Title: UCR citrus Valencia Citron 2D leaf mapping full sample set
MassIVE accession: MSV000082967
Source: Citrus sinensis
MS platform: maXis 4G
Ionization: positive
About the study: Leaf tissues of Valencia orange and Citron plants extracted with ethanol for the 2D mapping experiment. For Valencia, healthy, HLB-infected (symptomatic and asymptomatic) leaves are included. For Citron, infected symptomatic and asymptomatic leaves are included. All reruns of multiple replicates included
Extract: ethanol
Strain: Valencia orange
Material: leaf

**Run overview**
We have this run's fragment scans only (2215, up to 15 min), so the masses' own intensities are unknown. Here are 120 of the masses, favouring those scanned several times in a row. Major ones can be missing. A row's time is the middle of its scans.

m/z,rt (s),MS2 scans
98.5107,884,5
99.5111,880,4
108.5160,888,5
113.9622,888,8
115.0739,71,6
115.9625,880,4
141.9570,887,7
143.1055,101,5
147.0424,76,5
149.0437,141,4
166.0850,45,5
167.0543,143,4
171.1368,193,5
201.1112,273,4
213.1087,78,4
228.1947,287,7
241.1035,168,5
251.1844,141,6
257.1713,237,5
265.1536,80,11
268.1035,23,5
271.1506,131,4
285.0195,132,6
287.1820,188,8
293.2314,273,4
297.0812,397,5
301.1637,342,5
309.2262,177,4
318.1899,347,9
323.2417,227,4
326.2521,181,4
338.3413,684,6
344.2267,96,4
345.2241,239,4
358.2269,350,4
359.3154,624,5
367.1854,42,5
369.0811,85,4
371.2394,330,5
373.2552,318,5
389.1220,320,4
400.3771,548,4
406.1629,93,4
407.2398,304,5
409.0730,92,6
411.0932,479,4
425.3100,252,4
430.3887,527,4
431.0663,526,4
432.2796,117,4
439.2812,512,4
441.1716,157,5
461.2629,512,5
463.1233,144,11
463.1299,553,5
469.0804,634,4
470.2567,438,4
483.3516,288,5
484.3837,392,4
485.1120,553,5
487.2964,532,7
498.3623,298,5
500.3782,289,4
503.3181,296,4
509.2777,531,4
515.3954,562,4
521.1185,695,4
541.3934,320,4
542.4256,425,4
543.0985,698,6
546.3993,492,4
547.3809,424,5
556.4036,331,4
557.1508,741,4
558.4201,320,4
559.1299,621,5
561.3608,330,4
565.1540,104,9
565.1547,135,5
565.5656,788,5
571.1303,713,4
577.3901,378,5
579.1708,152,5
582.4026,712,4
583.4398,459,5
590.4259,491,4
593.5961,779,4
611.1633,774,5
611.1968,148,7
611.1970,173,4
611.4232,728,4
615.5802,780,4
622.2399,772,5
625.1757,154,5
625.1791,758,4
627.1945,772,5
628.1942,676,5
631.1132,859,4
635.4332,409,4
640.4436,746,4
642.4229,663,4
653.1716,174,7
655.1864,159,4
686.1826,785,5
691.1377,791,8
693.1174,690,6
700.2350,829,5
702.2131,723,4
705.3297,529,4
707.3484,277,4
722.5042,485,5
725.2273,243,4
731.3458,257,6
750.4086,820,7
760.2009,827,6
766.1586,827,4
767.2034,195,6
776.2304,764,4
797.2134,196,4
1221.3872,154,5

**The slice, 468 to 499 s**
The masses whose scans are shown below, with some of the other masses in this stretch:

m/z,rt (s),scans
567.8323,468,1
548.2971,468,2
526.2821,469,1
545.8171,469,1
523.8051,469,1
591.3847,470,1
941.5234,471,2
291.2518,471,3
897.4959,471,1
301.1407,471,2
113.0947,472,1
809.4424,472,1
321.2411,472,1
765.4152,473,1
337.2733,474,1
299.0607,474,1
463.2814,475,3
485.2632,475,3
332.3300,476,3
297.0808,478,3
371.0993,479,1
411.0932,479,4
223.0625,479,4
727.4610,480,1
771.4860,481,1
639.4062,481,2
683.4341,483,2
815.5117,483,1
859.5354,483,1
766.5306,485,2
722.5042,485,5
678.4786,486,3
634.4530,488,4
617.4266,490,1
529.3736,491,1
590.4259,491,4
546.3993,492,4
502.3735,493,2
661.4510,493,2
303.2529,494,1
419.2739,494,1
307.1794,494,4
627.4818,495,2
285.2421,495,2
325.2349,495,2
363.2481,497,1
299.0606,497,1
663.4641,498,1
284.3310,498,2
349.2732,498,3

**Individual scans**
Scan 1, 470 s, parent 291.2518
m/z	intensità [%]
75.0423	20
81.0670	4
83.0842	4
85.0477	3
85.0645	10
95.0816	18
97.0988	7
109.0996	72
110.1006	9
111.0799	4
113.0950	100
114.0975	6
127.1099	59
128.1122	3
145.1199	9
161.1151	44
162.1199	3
Tentatively Luperox 101, CC(C)(C)OOC(C)(C)CCC(C)(C)OOC(C)(C)C or a related isomer (C16H34O4, [M+H]+). This scan alone may not settle the call. Confidence 0.70.
Peak formulas, by exact mass:
- 85.0645 C5H9O+
- 109.0996 C8H13+
- 113.0950 C7H13O+
Possible structures for C16H34O4 [M+H]+ (probability):
- Luperox 101, CC(C)(C)OOC(C)(C)CCC(C)(C)OOC(C)(C)C, p=29%
- none of these, p=71%

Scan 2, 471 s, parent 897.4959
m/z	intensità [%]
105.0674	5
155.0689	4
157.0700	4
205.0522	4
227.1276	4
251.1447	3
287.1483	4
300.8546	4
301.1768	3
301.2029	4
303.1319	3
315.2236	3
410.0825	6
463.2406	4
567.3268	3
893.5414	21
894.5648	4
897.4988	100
No annotation.

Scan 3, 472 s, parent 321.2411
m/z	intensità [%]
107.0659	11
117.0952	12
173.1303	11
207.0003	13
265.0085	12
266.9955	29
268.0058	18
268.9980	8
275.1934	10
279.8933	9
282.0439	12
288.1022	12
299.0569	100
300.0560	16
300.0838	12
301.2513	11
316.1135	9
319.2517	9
Best ion formula, uncertain: C20H33O3+. This scan alone may not settle the call. Much of the strong signal is not assigned to this ion.

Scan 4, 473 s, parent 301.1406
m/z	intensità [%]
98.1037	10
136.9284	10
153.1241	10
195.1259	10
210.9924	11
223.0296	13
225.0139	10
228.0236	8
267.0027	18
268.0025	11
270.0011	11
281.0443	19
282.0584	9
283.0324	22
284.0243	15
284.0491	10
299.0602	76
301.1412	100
Best ion formula, uncertain: C16H22NaO4+. This scan alone may not settle the call. Much of the strong signal is not assigned to this ion.

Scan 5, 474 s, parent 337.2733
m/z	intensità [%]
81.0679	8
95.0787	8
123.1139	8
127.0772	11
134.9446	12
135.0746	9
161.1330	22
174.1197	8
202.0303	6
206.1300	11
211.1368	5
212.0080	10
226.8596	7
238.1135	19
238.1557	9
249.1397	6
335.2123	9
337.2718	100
Best ion formula, uncertain: C21H37O3+. Possibly formed in the source.

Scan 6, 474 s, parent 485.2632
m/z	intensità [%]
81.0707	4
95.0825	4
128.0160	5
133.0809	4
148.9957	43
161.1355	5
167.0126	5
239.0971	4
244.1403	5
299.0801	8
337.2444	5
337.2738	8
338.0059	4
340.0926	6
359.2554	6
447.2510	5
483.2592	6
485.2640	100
[M+Na]+ of C23H43O7P; probably CCCCCC=CCC=CCCCCCCCC(=O)OCC(O)COP(=O)(O)OCC or a near isomer. Confidence 0.71.
Peak formulas, by exact mass:
- 81.0707 C6H9+
- 148.9957 C2H7NaO4P+
- 337.2738 C21H37O3+
- 359.2554 C21H36NaO3+
- 447.2510 C22H40O7P+ (CH3Na lost)

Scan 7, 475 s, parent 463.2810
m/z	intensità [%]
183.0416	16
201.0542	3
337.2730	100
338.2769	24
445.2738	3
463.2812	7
Appears at about the same time as scan 6, and the two masses fit one molecule, C23H43O7P, as [M+Na]+ there and [M+H]+ here. Tentatively CCCCCC=CCC=CCCCCCCCC(=O)OCC(O)COP(=O)(O)OCC or a related isomer (C23H43O7P, [M+H]+). Confidence 0.50. Class: Glycerophospholipids.
Peak formulas, by exact mass:
- 183.0416 C5H12O5P+
- 337.2730 C21H37O3+
- 463.2812 C23H44O7P+ (precursor)

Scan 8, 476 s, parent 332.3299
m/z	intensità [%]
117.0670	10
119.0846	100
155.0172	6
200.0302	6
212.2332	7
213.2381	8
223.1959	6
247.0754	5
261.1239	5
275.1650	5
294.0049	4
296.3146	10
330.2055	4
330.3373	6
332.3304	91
Best ion formula, uncertain: C23H42N+. This scan alone may not settle the call. Confidence 0.82.
Peak formulas, by exact mass:
- 119.0846 C9H11+
- 332.3304 C23H42N+ (precursor)
Possible structures for C23H42N [M]+ (probability):
- dodecyl-[(4-ethylphenyl)methyl]-dimethylazanium, CCCCCCCCCCCC[N+](C)(C)Cc1ccc(CC)cc1, p=14%
- none of these, p=86%

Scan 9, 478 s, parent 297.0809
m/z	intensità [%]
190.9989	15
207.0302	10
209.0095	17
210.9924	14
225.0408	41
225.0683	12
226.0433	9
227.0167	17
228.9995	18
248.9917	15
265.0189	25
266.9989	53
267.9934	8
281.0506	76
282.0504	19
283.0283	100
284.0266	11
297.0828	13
Best ion formula, uncertain: C21H14P+. Possibly formed in the source. Much of the strong signal is not assigned to this ion.

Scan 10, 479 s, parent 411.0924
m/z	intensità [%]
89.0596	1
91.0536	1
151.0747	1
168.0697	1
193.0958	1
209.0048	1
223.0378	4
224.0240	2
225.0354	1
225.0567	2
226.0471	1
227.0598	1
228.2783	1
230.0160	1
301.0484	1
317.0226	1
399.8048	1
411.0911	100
Best ion formula, uncertain: C22H16N2NaO5+. This scan alone may not settle the call. Confidence 0.67.
Peak formulas, by exact mass:
- 91.0536 C7H7+
- 226.0471 C11H9NNaO3+
- 411.0911 C22H16N2NaO5+ (precursor)

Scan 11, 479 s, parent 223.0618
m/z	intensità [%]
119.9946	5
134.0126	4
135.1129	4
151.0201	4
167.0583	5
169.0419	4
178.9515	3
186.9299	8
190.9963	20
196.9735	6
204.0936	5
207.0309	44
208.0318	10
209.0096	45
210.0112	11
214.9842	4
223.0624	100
Reads as siloxane background ion. This scan alone may not settle the call. Confidence 0.93.

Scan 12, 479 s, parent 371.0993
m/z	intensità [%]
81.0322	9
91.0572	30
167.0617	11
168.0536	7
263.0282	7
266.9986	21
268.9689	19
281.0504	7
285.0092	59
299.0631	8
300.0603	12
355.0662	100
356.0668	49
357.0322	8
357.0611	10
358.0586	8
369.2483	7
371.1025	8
Reads as siloxane background ion. Confidence 0.95.

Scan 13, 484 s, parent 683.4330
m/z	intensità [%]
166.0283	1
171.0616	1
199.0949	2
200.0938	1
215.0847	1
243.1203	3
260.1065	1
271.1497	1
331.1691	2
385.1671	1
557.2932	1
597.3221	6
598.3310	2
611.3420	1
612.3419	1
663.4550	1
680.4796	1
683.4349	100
Ion C35H64NaO11+, likely [M+Na]+ of C35H64O11; structure open. Another ion of the same compound would help confirm this. Confidence 0.92.
Peak formulas, by exact mass:
- 171.0616 C6H12NaO4+
- 215.0847 C17H11+
- 271.1497 C12H24NaO5+
- 385.1671 C15H29O11+
- 557.2932 C26H46NaO11+
- 597.3221 C29H50NaO11+ (C6H14 lost)
- 611.3420 C30H52NaO11+ (C5H12 lost)
- 683.4349 C35H64NaO11+ (precursor)

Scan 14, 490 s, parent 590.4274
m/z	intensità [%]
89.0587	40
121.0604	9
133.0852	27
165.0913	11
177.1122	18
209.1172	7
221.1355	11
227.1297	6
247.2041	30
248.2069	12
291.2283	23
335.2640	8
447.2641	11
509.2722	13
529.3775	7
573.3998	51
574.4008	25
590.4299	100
Ion C31H60NO9+, likely [M+NH4]+ of C31H56O9; structure open. Confidence 0.75.
Peak formulas, by exact mass:
- 165.0913 C10H13O2+
- 209.1172 C12H17O3+
- 247.2041 C17H27O+
- 573.3998 C31H57O9+ (NH3 lost)
- 590.4299 C31H60NO9+ (precursor)
Possible structures for C31H56O9 [M+NH4]+ (probability):
- CCCCCCC(C)(C)c1ccc(OCCOCCOCCOCCOCCOCCOCCOCCO)cc1, p=19%
- CCCCCCCCCc1ccc(OCCOCCOCCOCCOCCOCCOCCOCCO)cc1, p=18%
- none of these, p=63%

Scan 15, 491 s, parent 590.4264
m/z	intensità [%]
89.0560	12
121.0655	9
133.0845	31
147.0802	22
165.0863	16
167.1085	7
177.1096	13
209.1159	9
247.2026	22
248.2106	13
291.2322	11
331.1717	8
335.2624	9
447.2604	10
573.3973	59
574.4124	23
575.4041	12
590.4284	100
[M+NH4]+ of C31H56O9, probably CCCCCCCCCc1ccc(OCCOCCOCCOCCOCCOCCOCCOCCO)cc1. Confidence 0.71. Class: Phenol ethers.
Peak formulas, by exact mass:
- 121.0655 C8H9O+
- 147.0802 C10H11O+
- 209.1159 C12H17O3+
- 291.2322 C19H31O2+ from *CCOCCOc1ccc(CCCCCCCCC)cc1
- 331.1717 C16H27O7+
- 447.2604 C22H39O9+ from *c1ccc(OCCOCCOCCOCCOCCOCCOCCOCCO)cc1
- 573.3973 C31H57O9+ (NH3 lost)
- 590.4284 C31H60NO9+ (precursor)
Possible structures for C31H56O9 [M+NH4]+ (probability):
- CCCCCCCCCc1ccc(OCCOCCOCCOCCOCCOCCOCCOCCO)cc1, p=71%
- none of these, p=29%

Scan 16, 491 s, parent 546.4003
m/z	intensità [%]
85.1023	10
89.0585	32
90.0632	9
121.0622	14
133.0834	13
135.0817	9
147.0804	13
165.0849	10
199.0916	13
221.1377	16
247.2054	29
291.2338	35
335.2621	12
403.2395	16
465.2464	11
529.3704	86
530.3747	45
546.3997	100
Best ion formula, uncertain: C29H56NO8+. This scan alone may not settle the call.

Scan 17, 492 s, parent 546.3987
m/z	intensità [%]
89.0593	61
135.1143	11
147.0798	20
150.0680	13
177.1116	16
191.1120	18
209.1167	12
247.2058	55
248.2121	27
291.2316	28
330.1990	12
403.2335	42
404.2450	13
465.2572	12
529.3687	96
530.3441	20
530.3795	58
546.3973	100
Ion C29H56NO8+, likely [M+NH4]+ of C29H52O8; structure open. Confidence 0.75.
Peak formulas, by exact mass:
- 147.0798 C10H11O+
- 209.1167 C12H17O3+
- 247.2058 C17H27O+
- 291.2316 C19H31O2+
- 403.2335 C20H35O8+
- 529.3687 C29H53O8+ (NH3 lost)
- 546.3973 C29H56NO8+ (precursor)
Possible structures for C29H52O8 [M+NH4]+ (probability):
- CCCCCCCCCc1ccc(OCCOCCOCCOCCOCCOCCOCCO)cc1, p=38%
- CCCCCCCCCc1ccccc1OCCOCCOCCOCCOCCOCCOCCO, p=5%
- CC(C)CCCCCCc1ccccc1OCCOCCOCCOCCOCCOCCOCCO, p=4%
- none of these, p=53%

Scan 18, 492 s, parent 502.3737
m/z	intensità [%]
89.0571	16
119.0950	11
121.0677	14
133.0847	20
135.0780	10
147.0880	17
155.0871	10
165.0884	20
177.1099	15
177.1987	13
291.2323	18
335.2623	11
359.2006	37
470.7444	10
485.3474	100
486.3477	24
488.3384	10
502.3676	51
Best ion formula, uncertain: C27H52NO7+.

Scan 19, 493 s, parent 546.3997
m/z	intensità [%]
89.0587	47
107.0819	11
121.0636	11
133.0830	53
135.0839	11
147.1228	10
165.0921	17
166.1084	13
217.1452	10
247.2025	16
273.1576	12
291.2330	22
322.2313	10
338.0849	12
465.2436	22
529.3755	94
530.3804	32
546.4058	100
By mass alone: 147.1228 C5H15N4O+, 89.0587 C4H9O2+. Commonly read as 89.0587 (polyethylene glycol unit), though other structures fit.

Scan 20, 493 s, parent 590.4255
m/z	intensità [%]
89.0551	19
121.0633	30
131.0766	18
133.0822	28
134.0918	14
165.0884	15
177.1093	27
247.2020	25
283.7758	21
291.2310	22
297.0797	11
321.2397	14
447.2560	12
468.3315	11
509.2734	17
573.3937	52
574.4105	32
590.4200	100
Ion C31H60NO9+, likely [M+NH4]+ of C31H56O9; structure open.

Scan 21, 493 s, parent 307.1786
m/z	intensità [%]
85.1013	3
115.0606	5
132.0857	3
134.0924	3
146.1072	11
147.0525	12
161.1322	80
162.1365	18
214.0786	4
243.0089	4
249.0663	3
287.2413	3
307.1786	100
Composition C20H23N2O+; not identified further. This scan alone may not settle the call. Confidence 0.98.
Peak formulas, by exact mass:
- 85.1013 C6H13+
- 161.1322 C12H17+
- 307.1786 C20H23N2O+ (precursor)

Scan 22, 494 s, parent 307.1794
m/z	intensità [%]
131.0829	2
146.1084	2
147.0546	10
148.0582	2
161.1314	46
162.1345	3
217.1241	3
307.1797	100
Composition C20H23N2O+; not identified further. This scan alone may not settle the call. Confidence 0.98.
Peak formulas, by exact mass:
- 147.0546 C8H7N2O+
- 161.1314 C12H17+
- 307.1797 C20H23N2O+ (precursor)

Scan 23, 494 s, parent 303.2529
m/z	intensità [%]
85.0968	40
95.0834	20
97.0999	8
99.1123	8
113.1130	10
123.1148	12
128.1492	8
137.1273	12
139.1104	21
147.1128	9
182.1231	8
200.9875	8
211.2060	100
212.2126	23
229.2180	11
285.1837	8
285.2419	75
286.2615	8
Likely the lipid MG 14:0 (C17H34O4, [M+H]+). Confidence 0.89.
Peak formulas, by exact mass:
- 97.0999 C7H13+
- 139.1104 C9H15O+
- 211.2060 C14H27O+ (C3H8O3 lost)
- 285.2419 C17H33O3+ (H2O lost)

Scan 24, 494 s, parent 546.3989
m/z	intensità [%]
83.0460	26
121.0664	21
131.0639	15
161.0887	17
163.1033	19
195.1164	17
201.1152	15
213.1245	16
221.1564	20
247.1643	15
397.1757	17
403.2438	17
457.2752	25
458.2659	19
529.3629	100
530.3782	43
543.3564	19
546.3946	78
Best ion formula, uncertain: C29H56NO8+. This scan alone may not settle the call.

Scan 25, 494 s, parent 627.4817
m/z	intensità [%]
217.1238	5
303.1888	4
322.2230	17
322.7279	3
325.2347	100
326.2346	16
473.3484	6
Elutes with scan 23, and together they fit one molecule, C17H34O4, as [M+H]+ there and [2M+Na]+ here. The ion is then C34H68NaO8+.
Peak formulas, by exact mass:
- 473.3484 C26H49O7+

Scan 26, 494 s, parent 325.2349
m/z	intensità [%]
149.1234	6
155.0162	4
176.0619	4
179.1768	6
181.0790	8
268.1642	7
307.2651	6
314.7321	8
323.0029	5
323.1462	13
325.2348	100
Elutes with scan 23, and the two masses fit one molecule, C17H34O4, as [M+H]+ there and [M+Na]+ here. So this ion is probably C17H34NaO4+.

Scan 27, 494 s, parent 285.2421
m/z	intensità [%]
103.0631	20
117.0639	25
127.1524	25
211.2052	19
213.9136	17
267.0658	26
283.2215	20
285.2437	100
Composition C17H33O3+; not identified further. Another ion of the same compound would help confirm this.

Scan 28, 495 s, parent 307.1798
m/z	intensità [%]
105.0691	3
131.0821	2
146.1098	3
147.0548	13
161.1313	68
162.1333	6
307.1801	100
Composition C20H23N2O+; not identified further. Confidence 0.96. Class: Diazanaphthalenes. This scan alone may not settle the call.
Peak formulas, by exact mass:
- 105.0691 C8H9+
- 147.0548 C8H7N2O+
- 161.1313 C12H17+
- 307.1801 C20H23N2O+ (precursor)

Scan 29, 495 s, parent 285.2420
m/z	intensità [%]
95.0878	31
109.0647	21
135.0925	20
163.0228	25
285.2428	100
Best ion formula, uncertain: C17H33O3+.

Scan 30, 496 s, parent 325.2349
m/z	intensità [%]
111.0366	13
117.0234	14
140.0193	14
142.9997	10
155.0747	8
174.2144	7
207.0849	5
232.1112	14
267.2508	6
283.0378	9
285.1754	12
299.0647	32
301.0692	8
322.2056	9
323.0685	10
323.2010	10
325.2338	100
Elutes with scan 23, and together they fit one molecule, C17H34O4, as [M+H]+ there and [M+Na]+ here. So this ion is probably C17H34NaO4+.

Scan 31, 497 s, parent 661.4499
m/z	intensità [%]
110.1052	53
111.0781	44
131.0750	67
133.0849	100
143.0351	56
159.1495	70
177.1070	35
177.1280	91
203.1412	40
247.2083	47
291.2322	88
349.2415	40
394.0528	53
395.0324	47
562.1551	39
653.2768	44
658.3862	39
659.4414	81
Best ion formula, uncertain: C35H65O11+. Much of the strong signal is not assigned to this ion.

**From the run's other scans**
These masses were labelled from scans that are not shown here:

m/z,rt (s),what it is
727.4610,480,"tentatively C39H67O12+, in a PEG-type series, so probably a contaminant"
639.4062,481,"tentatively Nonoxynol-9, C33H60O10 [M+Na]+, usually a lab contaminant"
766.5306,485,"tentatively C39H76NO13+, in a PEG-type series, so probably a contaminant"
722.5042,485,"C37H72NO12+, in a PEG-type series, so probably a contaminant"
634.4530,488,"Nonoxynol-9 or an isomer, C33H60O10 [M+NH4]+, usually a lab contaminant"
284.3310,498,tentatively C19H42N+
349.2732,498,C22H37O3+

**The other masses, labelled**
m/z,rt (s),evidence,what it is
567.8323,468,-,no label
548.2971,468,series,"likely an ethoxylated polymer, one of a series with steps of C2H4O"
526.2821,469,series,"likely an ethoxylated polymer, one of a series with steps of C2H4O"
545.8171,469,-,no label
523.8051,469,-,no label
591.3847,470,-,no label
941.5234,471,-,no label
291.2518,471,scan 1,"tentatively Luperox 101 or an isomer, C16H34O4 [M+H]+, usually a lab contaminant"
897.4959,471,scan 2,no label
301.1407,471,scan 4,tentatively C16H22NaO4+ (the spectrum may be mixed)
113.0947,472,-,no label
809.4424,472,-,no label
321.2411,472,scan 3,tentatively C20H33O3+ (the spectrum may be mixed)
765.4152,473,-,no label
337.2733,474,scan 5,tentatively C21H37O3+
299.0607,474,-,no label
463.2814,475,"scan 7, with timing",probably [M+H]+ of the molecule that gives 485.2632 (likely CCCCCC=CCC=CCCCCCCCC(=O)OCC(O)COP(=O)(O)OCC or an isomer)
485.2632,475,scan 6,"likely CCCCCC=CCC=CCCCCCCCC(=O)OCC(O)COP(=O)(O)OCC or an isomer, C23H43O7P [M+Na]+"
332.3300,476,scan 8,tentatively C23H42N+
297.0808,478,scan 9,tentatively C21H14P+ (the spectrum may be mixed)
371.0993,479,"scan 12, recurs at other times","probably a siloxane background ion (perhaps background, or a peak's tail)"
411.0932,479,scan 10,tentatively C22H16N2NaO5+
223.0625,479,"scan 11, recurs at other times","probably a siloxane background ion (perhaps background, or a peak's tail)"
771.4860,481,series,"likely an ethoxylated polymer, one of a series with steps of C2H4O"
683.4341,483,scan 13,"probably C35H64O11 [M+Na]+, in a PEG-type series, so probably a contaminant"
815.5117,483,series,"likely an ethoxylated polymer, one of a series with steps of C2H4O"
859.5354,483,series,"likely an ethoxylated polymer, one of a series with steps of C2H4O"
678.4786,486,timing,"probably [M+NH4]+ of the molecule that gives 683.4341 (C35H64O11), in a PEG-type series, so probably a contaminant"
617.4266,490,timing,"probably [M+H]+ of the molecule that gives 634.4530 (Nonoxynol-9 or an isomer), usually a lab contaminant"
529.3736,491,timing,"probably [M+H]+ of the molecule that gives 546.3993 (C29H52O8), in a PEG-type series, so probably a contaminant"
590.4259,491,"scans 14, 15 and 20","likely CCCCCCCCCc1ccc(OCCOCCOCCOCCOCCOCCOCCOCCO)cc1, C31H56O9 [M+NH4]+, usually a lab contaminant"
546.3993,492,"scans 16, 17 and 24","probably C29H52O8 [M+NH4]+, in a PEG-type series, so probably a contaminant"
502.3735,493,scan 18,"tentatively C27H52NO7+, in a PEG-type series, so probably a contaminant"
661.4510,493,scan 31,tentatively C35H65O11+ (the spectrum may be mixed)
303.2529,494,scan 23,"likely MG 14:0, C17H34O4 [M+H]+"
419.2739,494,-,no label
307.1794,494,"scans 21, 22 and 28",probably C20H23N2O+
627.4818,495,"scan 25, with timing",probably [2M+Na]+ of the molecule that gives 303.2529 (likely MG 14:0)
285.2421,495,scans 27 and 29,probably C17H33O3+
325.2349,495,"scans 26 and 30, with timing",probably [M+Na]+ of the molecule that gives 303.2529 (likely MG 14:0)
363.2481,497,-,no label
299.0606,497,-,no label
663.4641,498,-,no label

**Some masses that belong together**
- At 475 s, 2 masses probably come from one molecule, likely CCCCCC=CCC=CCCCCCCCC(=O)OCC(O)COP(=O)(O)OCC or an isomer (C23H43O7P): 485.2632 [M+Na]+ and 463.2814 [M+H]+.
- At 483 s, 2 masses probably come from one molecule, C35H64O11, in a PEG-type series, so probably a contaminant: 683.4341 [M+Na]+ and 678.4786 [M+NH4]+.
- At 488 s, 2 masses probably come from one molecule, Nonoxynol-9 or an isomer (C33H60O10), usually a lab contaminant: 634.4530 [M+NH4]+ and 617.4266 [M+H]+.
- At 492 s, 2 masses probably come from one molecule, C29H52O8, in a PEG-type series, so probably a contaminant: 546.3993 [M+NH4]+ and 529.3736 [M+H]+.
- At 494 s, 3 masses probably come from one molecule, likely MG 14:0 (C17H34O4): 303.2529 [M+H]+, 325.2349 [M+Na]+ and 627.4818 [2M+Na]+.